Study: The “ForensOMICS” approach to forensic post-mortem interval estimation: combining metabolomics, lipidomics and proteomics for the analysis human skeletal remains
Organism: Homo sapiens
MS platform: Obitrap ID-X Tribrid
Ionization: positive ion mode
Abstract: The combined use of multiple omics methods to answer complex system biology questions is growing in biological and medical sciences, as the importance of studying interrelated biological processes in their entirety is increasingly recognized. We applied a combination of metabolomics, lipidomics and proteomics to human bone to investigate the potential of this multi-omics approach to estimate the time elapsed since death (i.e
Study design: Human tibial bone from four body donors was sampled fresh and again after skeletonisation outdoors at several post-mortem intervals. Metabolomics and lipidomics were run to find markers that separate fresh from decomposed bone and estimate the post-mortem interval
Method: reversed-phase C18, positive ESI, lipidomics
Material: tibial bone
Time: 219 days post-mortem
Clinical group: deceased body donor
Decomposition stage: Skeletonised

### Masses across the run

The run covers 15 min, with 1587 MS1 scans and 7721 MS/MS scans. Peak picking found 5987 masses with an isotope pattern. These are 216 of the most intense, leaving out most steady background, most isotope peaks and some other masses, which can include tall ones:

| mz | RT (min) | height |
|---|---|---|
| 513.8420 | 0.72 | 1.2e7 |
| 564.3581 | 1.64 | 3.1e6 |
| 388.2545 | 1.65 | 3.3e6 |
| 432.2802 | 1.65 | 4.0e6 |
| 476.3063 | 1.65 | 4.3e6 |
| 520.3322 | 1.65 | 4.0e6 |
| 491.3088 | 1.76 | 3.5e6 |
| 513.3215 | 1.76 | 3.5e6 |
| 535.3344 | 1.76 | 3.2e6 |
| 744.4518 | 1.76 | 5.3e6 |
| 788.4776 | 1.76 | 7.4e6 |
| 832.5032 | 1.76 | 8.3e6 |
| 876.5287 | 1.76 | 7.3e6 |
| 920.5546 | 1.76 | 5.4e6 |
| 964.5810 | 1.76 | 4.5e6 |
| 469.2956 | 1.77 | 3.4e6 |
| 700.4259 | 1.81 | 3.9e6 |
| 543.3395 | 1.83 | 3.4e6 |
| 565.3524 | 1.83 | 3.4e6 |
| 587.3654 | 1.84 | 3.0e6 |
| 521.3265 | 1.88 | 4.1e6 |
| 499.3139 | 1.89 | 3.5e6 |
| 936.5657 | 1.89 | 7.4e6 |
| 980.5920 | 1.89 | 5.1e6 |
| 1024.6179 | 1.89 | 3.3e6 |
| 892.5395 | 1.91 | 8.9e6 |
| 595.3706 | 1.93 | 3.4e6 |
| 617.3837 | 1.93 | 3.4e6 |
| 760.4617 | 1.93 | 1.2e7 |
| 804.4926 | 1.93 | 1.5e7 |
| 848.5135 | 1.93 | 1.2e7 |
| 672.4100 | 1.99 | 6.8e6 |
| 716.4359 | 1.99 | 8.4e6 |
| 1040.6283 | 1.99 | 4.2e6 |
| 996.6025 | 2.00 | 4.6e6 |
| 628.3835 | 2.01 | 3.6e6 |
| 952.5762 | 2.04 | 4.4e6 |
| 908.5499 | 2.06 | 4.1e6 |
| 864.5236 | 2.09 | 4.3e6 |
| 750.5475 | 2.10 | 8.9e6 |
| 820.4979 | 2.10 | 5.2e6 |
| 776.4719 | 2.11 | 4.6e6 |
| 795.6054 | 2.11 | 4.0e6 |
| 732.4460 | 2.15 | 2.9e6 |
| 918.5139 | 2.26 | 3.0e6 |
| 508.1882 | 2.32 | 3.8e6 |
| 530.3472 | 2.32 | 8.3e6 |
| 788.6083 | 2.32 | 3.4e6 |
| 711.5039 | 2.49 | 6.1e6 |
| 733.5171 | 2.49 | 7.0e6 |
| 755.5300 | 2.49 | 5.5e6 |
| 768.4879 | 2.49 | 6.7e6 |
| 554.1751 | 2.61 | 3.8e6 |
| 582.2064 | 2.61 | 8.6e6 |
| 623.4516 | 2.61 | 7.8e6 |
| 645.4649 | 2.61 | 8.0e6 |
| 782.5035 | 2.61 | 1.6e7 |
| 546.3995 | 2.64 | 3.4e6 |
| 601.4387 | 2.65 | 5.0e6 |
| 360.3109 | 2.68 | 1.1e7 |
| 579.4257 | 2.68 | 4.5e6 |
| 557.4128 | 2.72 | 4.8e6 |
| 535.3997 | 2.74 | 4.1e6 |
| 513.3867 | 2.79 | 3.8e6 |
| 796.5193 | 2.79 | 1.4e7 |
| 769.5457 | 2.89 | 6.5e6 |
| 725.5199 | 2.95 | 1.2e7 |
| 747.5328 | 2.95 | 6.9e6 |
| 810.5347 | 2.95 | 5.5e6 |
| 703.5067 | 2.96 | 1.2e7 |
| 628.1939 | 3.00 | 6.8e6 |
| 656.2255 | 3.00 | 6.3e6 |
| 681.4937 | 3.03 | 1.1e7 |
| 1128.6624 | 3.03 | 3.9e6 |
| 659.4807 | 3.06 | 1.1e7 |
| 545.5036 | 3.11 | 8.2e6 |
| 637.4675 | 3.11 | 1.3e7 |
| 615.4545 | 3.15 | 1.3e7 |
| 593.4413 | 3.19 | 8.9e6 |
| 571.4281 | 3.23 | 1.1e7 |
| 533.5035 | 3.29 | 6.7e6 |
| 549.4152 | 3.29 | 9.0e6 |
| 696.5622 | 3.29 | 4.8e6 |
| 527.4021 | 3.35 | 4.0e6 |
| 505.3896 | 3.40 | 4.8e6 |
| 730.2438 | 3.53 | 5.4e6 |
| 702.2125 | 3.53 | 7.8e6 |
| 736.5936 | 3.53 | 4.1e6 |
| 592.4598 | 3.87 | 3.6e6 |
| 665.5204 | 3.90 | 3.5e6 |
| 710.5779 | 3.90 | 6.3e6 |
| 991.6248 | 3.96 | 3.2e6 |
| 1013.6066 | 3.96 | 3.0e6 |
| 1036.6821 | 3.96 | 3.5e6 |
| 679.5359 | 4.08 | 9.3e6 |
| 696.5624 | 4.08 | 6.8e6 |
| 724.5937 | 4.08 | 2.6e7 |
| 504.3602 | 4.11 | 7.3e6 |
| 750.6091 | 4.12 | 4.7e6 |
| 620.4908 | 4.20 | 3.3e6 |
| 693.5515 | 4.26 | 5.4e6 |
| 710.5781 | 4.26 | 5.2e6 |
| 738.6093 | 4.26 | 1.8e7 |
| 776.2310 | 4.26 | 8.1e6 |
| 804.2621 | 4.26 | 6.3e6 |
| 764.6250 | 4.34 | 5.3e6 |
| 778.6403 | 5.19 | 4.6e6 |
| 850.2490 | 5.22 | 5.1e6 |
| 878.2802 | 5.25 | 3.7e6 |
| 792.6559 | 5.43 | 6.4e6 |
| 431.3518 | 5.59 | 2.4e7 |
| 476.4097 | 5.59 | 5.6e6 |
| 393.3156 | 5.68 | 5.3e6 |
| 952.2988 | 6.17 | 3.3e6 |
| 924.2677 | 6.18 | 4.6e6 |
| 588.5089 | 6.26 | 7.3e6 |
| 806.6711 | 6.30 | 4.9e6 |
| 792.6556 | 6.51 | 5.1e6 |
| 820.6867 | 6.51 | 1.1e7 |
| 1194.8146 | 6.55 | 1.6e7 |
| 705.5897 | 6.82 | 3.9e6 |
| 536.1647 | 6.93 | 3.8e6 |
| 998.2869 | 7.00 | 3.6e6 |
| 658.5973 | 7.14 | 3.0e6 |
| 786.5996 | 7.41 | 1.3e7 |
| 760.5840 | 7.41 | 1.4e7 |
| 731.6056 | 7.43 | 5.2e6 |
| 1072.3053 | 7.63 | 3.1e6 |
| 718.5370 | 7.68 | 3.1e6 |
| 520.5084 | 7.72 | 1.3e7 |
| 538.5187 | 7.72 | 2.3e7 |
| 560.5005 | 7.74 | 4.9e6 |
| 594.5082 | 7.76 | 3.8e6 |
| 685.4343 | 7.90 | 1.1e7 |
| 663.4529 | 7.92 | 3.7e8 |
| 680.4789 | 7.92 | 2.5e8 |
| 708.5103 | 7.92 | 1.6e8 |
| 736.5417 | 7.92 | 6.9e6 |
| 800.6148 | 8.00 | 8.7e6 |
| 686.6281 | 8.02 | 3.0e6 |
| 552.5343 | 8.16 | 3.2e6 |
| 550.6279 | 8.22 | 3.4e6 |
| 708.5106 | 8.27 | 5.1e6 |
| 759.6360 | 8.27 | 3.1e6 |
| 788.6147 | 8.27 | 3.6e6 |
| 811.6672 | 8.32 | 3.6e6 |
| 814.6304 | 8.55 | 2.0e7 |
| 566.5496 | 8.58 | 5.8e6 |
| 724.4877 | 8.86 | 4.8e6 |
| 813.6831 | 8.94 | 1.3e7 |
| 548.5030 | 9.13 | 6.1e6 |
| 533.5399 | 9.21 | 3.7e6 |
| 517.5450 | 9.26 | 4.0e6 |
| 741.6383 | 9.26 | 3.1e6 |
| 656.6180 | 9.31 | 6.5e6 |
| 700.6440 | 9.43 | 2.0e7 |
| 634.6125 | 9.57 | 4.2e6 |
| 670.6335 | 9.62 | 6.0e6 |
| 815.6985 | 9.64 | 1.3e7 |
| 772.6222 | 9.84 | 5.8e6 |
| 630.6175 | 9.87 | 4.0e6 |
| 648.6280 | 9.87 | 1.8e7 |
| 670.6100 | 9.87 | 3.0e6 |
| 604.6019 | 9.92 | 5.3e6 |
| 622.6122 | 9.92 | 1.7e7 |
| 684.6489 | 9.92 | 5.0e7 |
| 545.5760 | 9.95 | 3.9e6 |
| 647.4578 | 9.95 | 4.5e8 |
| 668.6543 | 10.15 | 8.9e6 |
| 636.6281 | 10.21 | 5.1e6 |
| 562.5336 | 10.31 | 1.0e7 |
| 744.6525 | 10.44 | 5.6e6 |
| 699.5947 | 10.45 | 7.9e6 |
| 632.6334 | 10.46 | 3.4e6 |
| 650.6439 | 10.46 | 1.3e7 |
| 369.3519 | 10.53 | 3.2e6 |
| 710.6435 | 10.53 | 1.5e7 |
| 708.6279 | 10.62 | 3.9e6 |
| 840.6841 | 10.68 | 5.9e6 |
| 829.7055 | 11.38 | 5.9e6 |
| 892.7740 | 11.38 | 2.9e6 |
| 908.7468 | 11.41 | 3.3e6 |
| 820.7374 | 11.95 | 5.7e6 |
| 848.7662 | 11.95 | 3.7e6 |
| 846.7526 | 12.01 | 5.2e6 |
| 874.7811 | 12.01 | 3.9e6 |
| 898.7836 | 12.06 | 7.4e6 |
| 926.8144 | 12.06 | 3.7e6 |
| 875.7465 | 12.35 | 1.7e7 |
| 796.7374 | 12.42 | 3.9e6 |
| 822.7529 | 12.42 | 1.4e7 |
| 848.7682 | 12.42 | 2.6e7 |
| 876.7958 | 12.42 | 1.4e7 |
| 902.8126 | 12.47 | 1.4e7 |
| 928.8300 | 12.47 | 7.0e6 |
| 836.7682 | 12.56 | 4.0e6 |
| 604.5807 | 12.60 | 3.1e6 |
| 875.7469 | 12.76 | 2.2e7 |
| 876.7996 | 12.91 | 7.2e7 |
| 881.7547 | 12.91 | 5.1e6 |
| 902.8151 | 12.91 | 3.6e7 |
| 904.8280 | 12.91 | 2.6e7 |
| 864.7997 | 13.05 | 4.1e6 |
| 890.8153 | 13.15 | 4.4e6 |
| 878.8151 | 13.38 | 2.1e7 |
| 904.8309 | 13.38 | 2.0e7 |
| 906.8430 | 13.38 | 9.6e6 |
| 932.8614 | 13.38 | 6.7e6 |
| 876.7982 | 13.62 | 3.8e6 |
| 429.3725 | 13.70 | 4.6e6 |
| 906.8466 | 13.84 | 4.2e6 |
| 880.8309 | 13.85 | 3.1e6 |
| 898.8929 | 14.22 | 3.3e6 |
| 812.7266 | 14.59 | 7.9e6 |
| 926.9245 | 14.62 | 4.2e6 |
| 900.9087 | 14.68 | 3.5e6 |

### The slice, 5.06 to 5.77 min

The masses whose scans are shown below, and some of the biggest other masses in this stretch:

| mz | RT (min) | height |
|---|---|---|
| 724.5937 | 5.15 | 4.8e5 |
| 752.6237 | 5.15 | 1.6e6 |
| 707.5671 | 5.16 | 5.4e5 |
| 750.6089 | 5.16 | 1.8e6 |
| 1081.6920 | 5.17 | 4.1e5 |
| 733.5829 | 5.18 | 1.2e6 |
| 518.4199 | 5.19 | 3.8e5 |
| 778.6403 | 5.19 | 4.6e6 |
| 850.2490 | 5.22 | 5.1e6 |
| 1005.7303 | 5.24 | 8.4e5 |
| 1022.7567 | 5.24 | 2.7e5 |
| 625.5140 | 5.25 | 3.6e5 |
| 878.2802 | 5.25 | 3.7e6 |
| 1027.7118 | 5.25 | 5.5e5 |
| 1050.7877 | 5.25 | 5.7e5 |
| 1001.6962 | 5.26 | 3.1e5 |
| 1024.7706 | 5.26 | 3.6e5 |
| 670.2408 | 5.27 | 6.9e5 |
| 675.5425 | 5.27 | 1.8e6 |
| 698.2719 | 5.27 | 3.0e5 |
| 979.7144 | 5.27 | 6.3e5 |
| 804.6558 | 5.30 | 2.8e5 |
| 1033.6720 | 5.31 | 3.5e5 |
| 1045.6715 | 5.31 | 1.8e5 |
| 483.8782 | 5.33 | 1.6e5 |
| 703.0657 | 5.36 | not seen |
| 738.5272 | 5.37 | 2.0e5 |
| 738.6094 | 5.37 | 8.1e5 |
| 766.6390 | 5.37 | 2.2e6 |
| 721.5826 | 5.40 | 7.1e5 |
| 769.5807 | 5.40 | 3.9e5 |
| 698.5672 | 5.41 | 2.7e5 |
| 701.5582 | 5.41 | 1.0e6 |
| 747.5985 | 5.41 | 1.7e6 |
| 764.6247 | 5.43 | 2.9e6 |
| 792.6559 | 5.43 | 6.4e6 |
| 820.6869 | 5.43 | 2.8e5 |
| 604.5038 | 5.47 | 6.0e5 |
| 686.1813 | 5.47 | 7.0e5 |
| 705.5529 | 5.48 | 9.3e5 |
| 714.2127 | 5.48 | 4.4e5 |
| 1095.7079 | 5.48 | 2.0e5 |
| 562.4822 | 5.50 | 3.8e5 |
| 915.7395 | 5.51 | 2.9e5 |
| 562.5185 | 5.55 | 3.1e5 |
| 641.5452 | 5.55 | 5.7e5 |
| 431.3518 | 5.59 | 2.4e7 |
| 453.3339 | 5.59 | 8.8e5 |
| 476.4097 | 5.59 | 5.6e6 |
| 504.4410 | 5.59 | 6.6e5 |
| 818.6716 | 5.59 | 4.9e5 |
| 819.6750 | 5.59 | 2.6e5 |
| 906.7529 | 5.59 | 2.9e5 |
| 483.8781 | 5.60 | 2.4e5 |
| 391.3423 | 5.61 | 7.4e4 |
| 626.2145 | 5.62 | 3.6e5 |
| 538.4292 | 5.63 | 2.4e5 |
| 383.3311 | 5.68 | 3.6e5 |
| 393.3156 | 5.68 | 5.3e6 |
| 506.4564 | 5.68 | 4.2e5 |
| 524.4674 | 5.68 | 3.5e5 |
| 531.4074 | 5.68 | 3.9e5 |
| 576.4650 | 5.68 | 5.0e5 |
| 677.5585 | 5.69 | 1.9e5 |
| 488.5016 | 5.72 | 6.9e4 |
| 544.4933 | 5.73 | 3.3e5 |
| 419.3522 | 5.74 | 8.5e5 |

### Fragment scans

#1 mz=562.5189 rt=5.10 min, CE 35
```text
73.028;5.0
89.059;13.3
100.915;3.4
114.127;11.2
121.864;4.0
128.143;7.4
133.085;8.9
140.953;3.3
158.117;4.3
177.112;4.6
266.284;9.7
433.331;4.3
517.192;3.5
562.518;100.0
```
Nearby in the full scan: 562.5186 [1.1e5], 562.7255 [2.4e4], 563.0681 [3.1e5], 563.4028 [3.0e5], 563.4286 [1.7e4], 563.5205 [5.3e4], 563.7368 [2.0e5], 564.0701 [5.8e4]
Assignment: Composition C36H68NO3+; not identified further. A better scan would help confirm this. (p = 0.91) The spectrum may be mixed.
Peak assignments: m/z 73.028 C3H5O2+; m/z 114.127 C7H16N+; m/z 128.143 C8H18N+; m/z 158.117 C8H16NO2+; m/z 266.284 C18H36N+; m/z 562.518 C36H68NO3+ (precursor)

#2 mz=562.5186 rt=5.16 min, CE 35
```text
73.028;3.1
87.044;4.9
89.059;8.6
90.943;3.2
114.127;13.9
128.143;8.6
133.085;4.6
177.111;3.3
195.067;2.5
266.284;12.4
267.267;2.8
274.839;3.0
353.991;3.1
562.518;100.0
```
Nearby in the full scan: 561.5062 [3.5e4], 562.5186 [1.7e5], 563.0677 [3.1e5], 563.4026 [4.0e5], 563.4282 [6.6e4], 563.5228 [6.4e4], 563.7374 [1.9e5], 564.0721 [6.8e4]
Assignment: Composition C36H68NO3+; not identified further. A better scan would help confirm this. (p = 0.91) The spectrum may be mixed.
Peak assignments: m/z 73.028 C3H5O2+; m/z 87.044 C4H7O2+; m/z 114.127 C7H16N+; m/z 128.143 C8H18N+; m/z 266.284 C18H36N+; m/z 267.267 C18H35O+; m/z 562.518 C36H68NO3+ (precursor)

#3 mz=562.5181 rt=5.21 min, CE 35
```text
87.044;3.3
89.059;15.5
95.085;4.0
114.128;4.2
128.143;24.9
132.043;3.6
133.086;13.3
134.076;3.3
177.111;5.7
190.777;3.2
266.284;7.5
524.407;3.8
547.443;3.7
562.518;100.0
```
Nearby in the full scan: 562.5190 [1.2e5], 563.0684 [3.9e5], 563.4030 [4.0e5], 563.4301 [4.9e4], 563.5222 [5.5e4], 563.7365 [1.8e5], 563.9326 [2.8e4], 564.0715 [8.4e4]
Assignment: Composition C36H68NO3+; not identified further. A better scan would help confirm this. (p = 0.91) The spectrum may be mixed.
Peak assignments: m/z 87.044 C4H7O2+; m/z 95.085 C7H11+; m/z 114.128 C7H16N+; m/z 128.143 C8H18N+; m/z 266.284 C18H36N+; m/z 562.518 C36H68NO3+ (precursor)

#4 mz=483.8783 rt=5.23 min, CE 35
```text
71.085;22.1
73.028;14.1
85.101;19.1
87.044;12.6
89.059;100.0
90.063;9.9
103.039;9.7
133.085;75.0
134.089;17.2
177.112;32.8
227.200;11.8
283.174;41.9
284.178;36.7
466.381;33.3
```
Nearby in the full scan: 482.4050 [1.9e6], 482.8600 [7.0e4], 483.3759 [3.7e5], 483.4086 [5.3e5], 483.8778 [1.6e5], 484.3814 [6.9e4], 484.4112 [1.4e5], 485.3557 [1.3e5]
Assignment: By mass alone: 103.039 C4H7O3+, 89.059 C4H9O2+, 87.044 C4H7O2+, 85.101 C6H13+, 73.028 C3H5O2+, 71.085 C5H11+. No formula scored well. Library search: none. The spectrum may be mixed.

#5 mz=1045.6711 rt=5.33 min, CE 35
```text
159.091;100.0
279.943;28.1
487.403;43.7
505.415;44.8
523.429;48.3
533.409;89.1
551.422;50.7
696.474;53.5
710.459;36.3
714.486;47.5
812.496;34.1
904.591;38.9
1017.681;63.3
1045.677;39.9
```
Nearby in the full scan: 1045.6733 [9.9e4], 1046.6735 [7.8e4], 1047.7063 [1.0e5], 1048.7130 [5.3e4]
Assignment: By mass alone: 159.091 C10H11N2+. No formula scored well. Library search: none.

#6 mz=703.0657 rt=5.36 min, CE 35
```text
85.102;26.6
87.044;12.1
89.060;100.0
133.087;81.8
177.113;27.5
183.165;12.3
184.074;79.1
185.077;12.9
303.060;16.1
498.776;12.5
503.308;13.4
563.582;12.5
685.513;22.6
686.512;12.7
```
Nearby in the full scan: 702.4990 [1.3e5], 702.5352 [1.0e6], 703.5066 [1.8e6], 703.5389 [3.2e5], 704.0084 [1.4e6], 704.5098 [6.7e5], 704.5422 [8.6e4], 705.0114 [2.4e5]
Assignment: By mass alone: 87.044 C4H7O2+, 85.102 C6H13+. No formula scored well. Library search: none.

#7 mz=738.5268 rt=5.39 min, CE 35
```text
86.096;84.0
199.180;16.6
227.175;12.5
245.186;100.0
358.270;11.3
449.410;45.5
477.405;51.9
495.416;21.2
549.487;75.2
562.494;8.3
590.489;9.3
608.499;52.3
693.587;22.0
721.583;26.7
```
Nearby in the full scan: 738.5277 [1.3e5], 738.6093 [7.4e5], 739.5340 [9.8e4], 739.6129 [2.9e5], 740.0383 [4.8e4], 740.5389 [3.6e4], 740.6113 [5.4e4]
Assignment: By mass alone: 86.096 C5H12N+. No formula scored well. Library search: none. The spectrum may be mixed.

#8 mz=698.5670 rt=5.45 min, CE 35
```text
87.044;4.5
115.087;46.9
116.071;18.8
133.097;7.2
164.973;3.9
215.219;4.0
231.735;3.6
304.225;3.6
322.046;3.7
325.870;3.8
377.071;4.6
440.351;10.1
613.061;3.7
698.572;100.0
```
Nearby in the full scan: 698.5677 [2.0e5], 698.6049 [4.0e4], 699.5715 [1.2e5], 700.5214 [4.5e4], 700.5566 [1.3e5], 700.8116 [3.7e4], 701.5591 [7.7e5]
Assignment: By mass alone: 87.044 C4H7O2+. No formula scored well. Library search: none.

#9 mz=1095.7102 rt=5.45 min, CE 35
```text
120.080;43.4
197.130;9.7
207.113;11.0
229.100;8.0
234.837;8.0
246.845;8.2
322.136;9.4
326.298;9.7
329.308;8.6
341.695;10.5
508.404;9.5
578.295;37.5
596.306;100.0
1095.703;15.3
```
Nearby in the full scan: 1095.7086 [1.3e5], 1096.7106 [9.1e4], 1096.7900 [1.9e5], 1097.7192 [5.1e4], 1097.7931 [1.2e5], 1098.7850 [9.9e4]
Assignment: By mass alone: 120.080 C8H10N+. No formula scored well. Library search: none.

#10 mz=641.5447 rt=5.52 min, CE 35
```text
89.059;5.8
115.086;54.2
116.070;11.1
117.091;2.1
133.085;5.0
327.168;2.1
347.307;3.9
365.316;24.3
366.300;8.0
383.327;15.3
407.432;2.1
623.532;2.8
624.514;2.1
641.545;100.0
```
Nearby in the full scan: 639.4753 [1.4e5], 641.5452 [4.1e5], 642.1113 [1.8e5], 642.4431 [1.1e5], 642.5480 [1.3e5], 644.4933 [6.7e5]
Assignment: Likely formula C37H72N2O6 ([M+H]+, ion C37H73N2O6+). (p = 0.88). Class: Carboxylic acids and derivatives.
Peak assignments: m/z 115.086 C5H11N2O+; m/z 116.070 C5H10NO2+; m/z 365.316 C22H41N2O2+; m/z 366.300 C22H40NO3+; m/z 383.327 C22H43N2O3+; m/z 623.532 C37H71N2O5+ loss of H2O; m/z 641.545 C37H73N2O6+ (precursor)
Structure candidates for C37H72N2O6 [M+H]+, most likely first: CC(C)CCCCCCCCCCCC(CC(=O)NC(CCCN)C(=O)O)OC(=O)CC(O)CCCCCCCCCC(C)C (in silico) (0.12); CC(C)CCCCCCCCCCCC(O)CC(=O)NC(CCCN)C(=O)OC(CCCCCCCCCC(C)C)CC(=O)O (in silico) (0.04); other (0.84)

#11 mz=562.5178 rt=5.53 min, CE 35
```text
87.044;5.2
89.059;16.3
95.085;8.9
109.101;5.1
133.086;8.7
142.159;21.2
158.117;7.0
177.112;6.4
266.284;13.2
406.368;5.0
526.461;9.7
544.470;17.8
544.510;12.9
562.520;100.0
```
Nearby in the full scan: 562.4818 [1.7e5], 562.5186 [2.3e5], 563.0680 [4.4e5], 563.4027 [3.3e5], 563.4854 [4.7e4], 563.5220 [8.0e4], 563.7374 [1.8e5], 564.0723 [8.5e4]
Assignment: A weak lead: Cer 36:3;O2, C36H67NO3, [M+H]+. (p = 0.61) The spectrum may be mixed.
Peak assignments: m/z 87.044 C4H7O2+; m/z 95.085 C7H11+; m/z 109.101 C8H13+; m/z 142.159 C9H20N+; m/z 158.117 C8H16NO2+; m/z 266.284 C18H36N+; m/z 406.368 C26H48NO2+; m/z 562.520 C36H68NO3+ (precursor)

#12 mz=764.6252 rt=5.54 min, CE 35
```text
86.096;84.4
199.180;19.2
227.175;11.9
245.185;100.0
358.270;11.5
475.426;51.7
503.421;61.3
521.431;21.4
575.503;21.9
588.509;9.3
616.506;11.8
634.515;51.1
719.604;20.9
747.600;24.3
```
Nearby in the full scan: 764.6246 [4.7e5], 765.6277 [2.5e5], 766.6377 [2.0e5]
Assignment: Best ion formula, uncertain: C43H82N5O6+. (p = 0.52).
Peak assignments: m/z 86.096 C5H12N+; m/z 199.180 C11H23N2O+; m/z 227.175 C12H23N2O2+; m/z 245.185 C12H25N2O3+; m/z 358.270 C18H36N3O4+; m/z 475.426 C30H55N2O2+; m/z 503.421 C31H55N2O3+; m/z 521.431 C31H57N2O4+; m/z 575.503 C37H67O4+; m/z 588.509 C36H66N3O3+; m/z 634.515 C37H68N3O5+; m/z 719.604 C42H79N4O5+ loss of CH3NO; m/z 747.600 C43H79N4O6+ loss of NH3

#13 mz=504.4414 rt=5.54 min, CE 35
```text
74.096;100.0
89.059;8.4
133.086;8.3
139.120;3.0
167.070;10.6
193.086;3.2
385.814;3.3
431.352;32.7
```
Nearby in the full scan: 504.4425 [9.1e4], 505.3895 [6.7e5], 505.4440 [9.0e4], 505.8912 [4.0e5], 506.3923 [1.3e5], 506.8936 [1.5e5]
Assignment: By mass alone: 89.059 C4H9O2+, 74.096 C4H12N+. No formula scored well. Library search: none.

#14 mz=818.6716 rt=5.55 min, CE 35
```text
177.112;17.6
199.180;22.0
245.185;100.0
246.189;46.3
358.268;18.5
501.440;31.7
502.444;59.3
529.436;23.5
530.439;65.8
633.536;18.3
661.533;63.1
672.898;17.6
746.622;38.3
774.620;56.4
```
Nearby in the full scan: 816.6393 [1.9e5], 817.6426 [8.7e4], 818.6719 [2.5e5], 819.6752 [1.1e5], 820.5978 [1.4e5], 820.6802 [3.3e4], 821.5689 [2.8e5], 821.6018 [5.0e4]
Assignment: No formula scored well. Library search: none.

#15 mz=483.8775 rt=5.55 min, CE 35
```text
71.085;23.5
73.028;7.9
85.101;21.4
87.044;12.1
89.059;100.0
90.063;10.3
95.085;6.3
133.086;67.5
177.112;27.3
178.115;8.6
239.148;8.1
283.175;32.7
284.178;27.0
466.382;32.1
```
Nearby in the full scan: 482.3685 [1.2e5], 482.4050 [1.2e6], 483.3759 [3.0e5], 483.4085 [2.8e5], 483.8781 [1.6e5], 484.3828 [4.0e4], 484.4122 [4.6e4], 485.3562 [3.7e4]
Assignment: By mass alone: 95.085 C7H11+, 89.059 C4H9O2+, 87.044 C4H7O2+, 85.101 C6H13+, 73.028 C3H5O2+, 71.085 C5H11+. No formula scored well. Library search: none. The spectrum may be mixed.

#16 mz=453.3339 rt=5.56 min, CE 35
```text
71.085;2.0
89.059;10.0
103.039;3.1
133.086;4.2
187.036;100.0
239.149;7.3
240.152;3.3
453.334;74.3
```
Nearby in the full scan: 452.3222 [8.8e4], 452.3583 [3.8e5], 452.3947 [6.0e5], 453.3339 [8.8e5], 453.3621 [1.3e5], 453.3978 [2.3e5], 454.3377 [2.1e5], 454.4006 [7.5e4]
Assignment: Composition C28H46NaO3+; not identified further. This ion alone may not settle the call. (p = 0.95).
Peak assignments: m/z 187.036 C9H8NaO3+; m/z 453.334 C28H46NaO3+ (precursor)

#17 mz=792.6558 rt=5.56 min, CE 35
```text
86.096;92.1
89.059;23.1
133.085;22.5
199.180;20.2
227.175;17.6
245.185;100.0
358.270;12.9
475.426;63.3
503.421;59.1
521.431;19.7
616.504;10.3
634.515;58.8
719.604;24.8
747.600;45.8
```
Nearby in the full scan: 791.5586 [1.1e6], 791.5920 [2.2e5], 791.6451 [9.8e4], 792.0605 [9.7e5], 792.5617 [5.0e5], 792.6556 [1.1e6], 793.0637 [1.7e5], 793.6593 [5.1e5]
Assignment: By mass alone: 89.059 C4H9O2+, 86.096 C5H12N+. No formula scored well. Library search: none. The spectrum may be mixed.

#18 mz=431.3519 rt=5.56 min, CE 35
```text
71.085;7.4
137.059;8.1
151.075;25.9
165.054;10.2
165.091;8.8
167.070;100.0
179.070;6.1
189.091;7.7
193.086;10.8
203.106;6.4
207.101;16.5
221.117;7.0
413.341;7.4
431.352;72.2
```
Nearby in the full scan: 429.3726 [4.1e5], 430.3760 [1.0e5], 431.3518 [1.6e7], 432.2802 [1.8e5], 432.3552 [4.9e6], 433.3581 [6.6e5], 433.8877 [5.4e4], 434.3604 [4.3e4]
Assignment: Composition C28H47O3+; not identified further. (p = 0.99). Class: Prenol lipids.
Peak assignments: m/z 71.085 C5H11+; m/z 137.059 C8H9O2+; m/z 151.075 C9H11O2+; m/z 165.054 C9H9O3+; m/z 165.091 C10H13O2+; m/z 167.070 C9H11O3+; m/z 179.070 C10H11O3+; m/z 189.091 C12H13O2+; m/z 193.086 C11H13O3+; m/z 203.106 C13H15O2+; m/z 207.101 C12H15O3+; m/z 221.117 C13H17O3+; m/z 413.341 C28H45O2+ loss of H2O; m/z 431.352 C28H47O3+ (precursor)

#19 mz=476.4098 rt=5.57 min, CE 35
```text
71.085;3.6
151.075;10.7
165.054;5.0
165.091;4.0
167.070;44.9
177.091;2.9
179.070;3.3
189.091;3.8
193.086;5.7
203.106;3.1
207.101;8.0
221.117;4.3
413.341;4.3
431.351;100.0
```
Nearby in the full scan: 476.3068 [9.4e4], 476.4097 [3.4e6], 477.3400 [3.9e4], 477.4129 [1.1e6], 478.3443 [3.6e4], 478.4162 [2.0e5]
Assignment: Best formula C30H53NO3 as [M+H]+; not identified further.
Peak assignments: m/z 151.075 C9H11O2+; m/z 165.054 C9H9O3+; m/z 167.070 C9H11O3+; m/z 193.086 C11H13O3+; m/z 207.101 C12H15O3+; m/z 221.117 C13H17O3+; m/z 413.341 C28H45O2+; m/z 431.351 C28H47O3+ loss of C2H7N

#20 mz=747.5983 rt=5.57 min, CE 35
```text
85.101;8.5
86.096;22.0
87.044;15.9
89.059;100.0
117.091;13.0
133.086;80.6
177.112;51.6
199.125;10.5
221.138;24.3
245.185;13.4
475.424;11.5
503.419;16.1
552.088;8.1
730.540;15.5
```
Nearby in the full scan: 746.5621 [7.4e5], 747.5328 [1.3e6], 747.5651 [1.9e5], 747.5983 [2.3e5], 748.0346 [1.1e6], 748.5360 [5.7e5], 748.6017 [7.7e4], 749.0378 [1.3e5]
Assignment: Comes out with scan 12, and together they fit one molecule, C43H78N4O6, as [M+NH4]+ there and [M+H]+ here. Without that clue: By mass alone: 117.091 C6H13O2+, 89.059 C4H9O2+, 87.044 C4H7O2+, 86.096 C5H12N+, 85.101 C6H13+. No formula scored well. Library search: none. The spectrum may be mixed.

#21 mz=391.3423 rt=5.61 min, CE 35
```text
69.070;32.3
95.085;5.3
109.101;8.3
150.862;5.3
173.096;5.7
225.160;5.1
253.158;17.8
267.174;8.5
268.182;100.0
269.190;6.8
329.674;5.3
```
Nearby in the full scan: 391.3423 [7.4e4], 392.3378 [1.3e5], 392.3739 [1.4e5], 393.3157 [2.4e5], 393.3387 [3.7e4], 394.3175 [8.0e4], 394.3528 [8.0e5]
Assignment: By mass alone: 109.101 C8H13+, 95.085 C7H11+, 69.070 C5H9+. No formula scored well. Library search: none.

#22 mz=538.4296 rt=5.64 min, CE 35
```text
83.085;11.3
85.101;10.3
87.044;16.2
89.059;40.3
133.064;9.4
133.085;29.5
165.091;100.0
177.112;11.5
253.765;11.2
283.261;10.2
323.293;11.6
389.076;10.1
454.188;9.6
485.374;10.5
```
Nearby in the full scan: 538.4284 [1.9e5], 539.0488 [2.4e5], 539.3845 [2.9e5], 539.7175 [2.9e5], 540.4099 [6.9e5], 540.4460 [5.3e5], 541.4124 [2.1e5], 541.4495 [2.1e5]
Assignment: Best ion formula, uncertain: C28H60NO8+. The call may need more than this one scan. (p = 0.55) The spectrum may be mixed.
Peak assignments: m/z 83.085 C6H11+; m/z 85.101 C6H13+; m/z 87.044 C4H7O2+; m/z 133.064 C9H9O+; m/z 165.091 C10H13O2+; m/z 283.261 C18H35O2+
Structure candidates for C28H56O8 [M+NH4]+, most likely first: CCCCCCCCCCCCCCCC(=O)OCCOCCOCCOCCOCCOCCO (0.28); other (0.72)

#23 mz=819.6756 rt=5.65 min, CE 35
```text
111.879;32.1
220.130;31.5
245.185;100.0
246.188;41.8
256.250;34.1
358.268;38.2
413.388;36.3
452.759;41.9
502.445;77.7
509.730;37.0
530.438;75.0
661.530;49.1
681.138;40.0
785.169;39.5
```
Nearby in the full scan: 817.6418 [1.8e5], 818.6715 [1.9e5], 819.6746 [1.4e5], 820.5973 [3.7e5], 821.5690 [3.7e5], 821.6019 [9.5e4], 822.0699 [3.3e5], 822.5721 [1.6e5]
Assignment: No formula scored well. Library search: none.

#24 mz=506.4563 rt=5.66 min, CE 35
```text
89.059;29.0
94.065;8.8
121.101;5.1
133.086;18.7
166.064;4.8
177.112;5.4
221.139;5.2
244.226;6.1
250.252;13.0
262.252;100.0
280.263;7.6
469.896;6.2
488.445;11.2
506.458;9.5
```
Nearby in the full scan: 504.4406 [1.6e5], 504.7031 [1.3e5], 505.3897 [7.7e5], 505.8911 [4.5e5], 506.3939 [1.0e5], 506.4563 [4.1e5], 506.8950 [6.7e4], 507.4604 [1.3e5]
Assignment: Likely formula C32H59NO3 ([M+H]+, ion C32H60NO3+). (p = 0.93).
Peak assignments: m/z 94.065 C6H8N+; m/z 121.101 C9H13+; m/z 244.226 C14H30NO2+; m/z 250.252 C17H32N+; m/z 262.252 C18H32N+; m/z 280.263 C18H34NO+; m/z 488.445 C32H58NO2+ loss of H2O; m/z 506.458 C32H60NO3+ (precursor)

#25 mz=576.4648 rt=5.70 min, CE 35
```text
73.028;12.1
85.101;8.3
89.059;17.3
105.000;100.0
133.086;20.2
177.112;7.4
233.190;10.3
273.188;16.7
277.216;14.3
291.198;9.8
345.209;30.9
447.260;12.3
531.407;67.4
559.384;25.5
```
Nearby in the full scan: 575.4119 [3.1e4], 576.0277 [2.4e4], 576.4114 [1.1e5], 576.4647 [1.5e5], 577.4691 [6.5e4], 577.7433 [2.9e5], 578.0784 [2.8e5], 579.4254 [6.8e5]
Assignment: Likely formula C32H62O5S ([M+NH4]+, ion C32H66NO5S+). (p = 0.89).
Peak assignments: m/z 73.028 C3H5O2+; m/z 85.101 C6H13+; m/z 105.000 C3H5O2S+; m/z 233.190 C16H25O+; m/z 273.188 C15H29O2S+; m/z 277.216 C18H29O2+; m/z 291.198 C15H31O3S+; m/z 531.407 C30H59O5S+ loss of C2H7N

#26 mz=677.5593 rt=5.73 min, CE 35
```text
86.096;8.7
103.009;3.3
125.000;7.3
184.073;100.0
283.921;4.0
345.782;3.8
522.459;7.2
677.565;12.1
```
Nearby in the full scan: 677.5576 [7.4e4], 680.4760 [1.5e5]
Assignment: sphingomyelin; SM 32:0;O2; C37H77N2O6P; [M+H]+. Sum composition; the individual chains are not resolved.
Peak assignments: m/z 86.096 C5H12N+; m/z 125.000 C2H6O4P+; m/z 184.073 C5H15NO4P+; m/z 677.565 C37H78N2O6P+ (precursor)

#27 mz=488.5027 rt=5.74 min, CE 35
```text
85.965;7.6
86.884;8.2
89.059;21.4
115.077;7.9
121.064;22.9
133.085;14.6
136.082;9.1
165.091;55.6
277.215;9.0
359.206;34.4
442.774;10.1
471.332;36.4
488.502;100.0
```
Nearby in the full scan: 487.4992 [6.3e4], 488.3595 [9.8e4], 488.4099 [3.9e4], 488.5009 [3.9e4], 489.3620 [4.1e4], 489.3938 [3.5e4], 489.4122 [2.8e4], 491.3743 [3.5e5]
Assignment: By mass alone: 121.064 C8H9O+, 89.059 C4H9O2+. No formula scored well. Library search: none. The spectrum may be mixed.

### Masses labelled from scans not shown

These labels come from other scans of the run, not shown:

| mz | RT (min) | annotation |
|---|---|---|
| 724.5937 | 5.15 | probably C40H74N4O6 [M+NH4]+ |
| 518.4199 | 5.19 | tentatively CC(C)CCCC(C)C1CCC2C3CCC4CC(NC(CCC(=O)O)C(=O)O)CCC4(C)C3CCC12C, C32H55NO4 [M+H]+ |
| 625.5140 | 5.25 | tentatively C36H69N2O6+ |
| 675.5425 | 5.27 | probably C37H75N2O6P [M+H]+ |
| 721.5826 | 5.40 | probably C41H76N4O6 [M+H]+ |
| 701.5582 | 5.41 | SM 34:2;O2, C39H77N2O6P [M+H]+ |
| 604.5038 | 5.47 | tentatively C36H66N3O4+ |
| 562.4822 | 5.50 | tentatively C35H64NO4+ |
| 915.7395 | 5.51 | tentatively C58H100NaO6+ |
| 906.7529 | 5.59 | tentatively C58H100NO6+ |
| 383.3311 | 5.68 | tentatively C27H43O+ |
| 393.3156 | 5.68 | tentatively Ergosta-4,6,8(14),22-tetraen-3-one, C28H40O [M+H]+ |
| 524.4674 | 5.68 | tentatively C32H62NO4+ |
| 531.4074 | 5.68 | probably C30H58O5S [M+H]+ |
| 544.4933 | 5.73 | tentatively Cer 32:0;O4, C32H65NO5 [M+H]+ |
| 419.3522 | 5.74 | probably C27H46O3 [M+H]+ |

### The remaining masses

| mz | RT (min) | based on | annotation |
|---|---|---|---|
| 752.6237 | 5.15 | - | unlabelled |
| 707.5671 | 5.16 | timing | probably [M+H]+ of the molecule that gives 724.5937 (C40H74N4O6) |
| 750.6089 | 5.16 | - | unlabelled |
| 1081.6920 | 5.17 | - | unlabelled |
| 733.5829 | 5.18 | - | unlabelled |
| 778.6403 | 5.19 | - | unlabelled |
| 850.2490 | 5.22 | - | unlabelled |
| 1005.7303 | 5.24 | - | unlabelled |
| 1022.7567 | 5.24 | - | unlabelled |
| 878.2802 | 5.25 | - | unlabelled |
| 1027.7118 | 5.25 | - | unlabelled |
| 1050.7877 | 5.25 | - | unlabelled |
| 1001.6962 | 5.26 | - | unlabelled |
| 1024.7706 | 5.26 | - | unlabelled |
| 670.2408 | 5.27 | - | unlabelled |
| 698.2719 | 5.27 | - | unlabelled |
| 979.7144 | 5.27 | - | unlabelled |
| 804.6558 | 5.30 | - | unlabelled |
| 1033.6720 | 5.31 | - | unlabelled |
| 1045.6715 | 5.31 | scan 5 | unlabelled |
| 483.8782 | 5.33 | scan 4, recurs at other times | unlabelled (perhaps background, or a peak's tail) |
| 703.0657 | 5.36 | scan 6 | unlabelled |
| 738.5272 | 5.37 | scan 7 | unlabelled |
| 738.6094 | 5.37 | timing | probably [M+NH4]+ of the molecule that gives 721.5826 (C41H76N4O6) |
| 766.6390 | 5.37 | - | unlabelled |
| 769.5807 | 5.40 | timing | probably [M+Na]+ of the molecule that gives 764.6247 (tentatively C43H78N4O6) |
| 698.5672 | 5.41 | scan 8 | unlabelled |
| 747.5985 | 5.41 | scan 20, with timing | probably [M+H]+ of the molecule that gives 764.6247 (tentatively C43H78N4O6) |
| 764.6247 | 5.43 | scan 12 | tentatively C43H82N5O6+, which with 747.5985 and 769.5807 fits [M+NH4]+ of C43H78N4O6 |
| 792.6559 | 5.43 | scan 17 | unlabelled |
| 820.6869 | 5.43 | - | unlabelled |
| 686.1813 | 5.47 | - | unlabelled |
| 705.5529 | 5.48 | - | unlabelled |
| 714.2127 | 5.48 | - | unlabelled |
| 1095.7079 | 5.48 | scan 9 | unlabelled |
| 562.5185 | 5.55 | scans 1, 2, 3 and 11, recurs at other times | tentatively Cer 36:3;O2, C36H67NO3 [M+H]+ (the spectrum may be mixed) (perhaps background, or a peak's tail) |
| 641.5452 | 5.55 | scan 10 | probably C37H72N2O6 [M+H]+ |
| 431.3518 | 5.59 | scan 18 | C28H47O3+ |
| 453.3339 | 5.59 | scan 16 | probably C28H46NaO3+ |
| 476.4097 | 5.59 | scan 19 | probably C30H53NO3 [M+H]+ |
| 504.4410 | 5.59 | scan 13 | unlabelled |
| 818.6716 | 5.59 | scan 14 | unlabelled |
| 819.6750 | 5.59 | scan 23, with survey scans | probably an isotope peak of 818.6716 |
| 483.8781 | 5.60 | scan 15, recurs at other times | unlabelled (perhaps background, or a peak's tail) |
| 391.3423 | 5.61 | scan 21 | unlabelled |
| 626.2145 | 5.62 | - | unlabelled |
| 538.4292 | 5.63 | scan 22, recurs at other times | tentatively C28H60NO8+ (the spectrum may be mixed) (perhaps background, or a peak's tail) |
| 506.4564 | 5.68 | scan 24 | probably C32H59NO3 [M+H]+ |
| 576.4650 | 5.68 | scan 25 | probably C32H62O5S [M+NH4]+ |
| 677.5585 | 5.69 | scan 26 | SM 32:0;O2, C37H77N2O6P [M+H]+ |
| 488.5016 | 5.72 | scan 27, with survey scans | probably an isotope peak of 487.4985 |

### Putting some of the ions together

- At 5.15 min, 2 masses probably come from one molecule, C40H74N4O6: 724.5937 [M+NH4]+ and 707.5671 [M+H]+.
- At 5.40 min, 2 masses probably come from one molecule, C41H76N4O6: 721.5826 [M+H]+ and 738.6094 [M+NH4]+.
- At 5.43 min, 3 masses probably come from one molecule, C43H78N4O6: 764.6247 [M+NH4]+, 747.5985 [M+H]+ and 769.5807 [M+Na]+.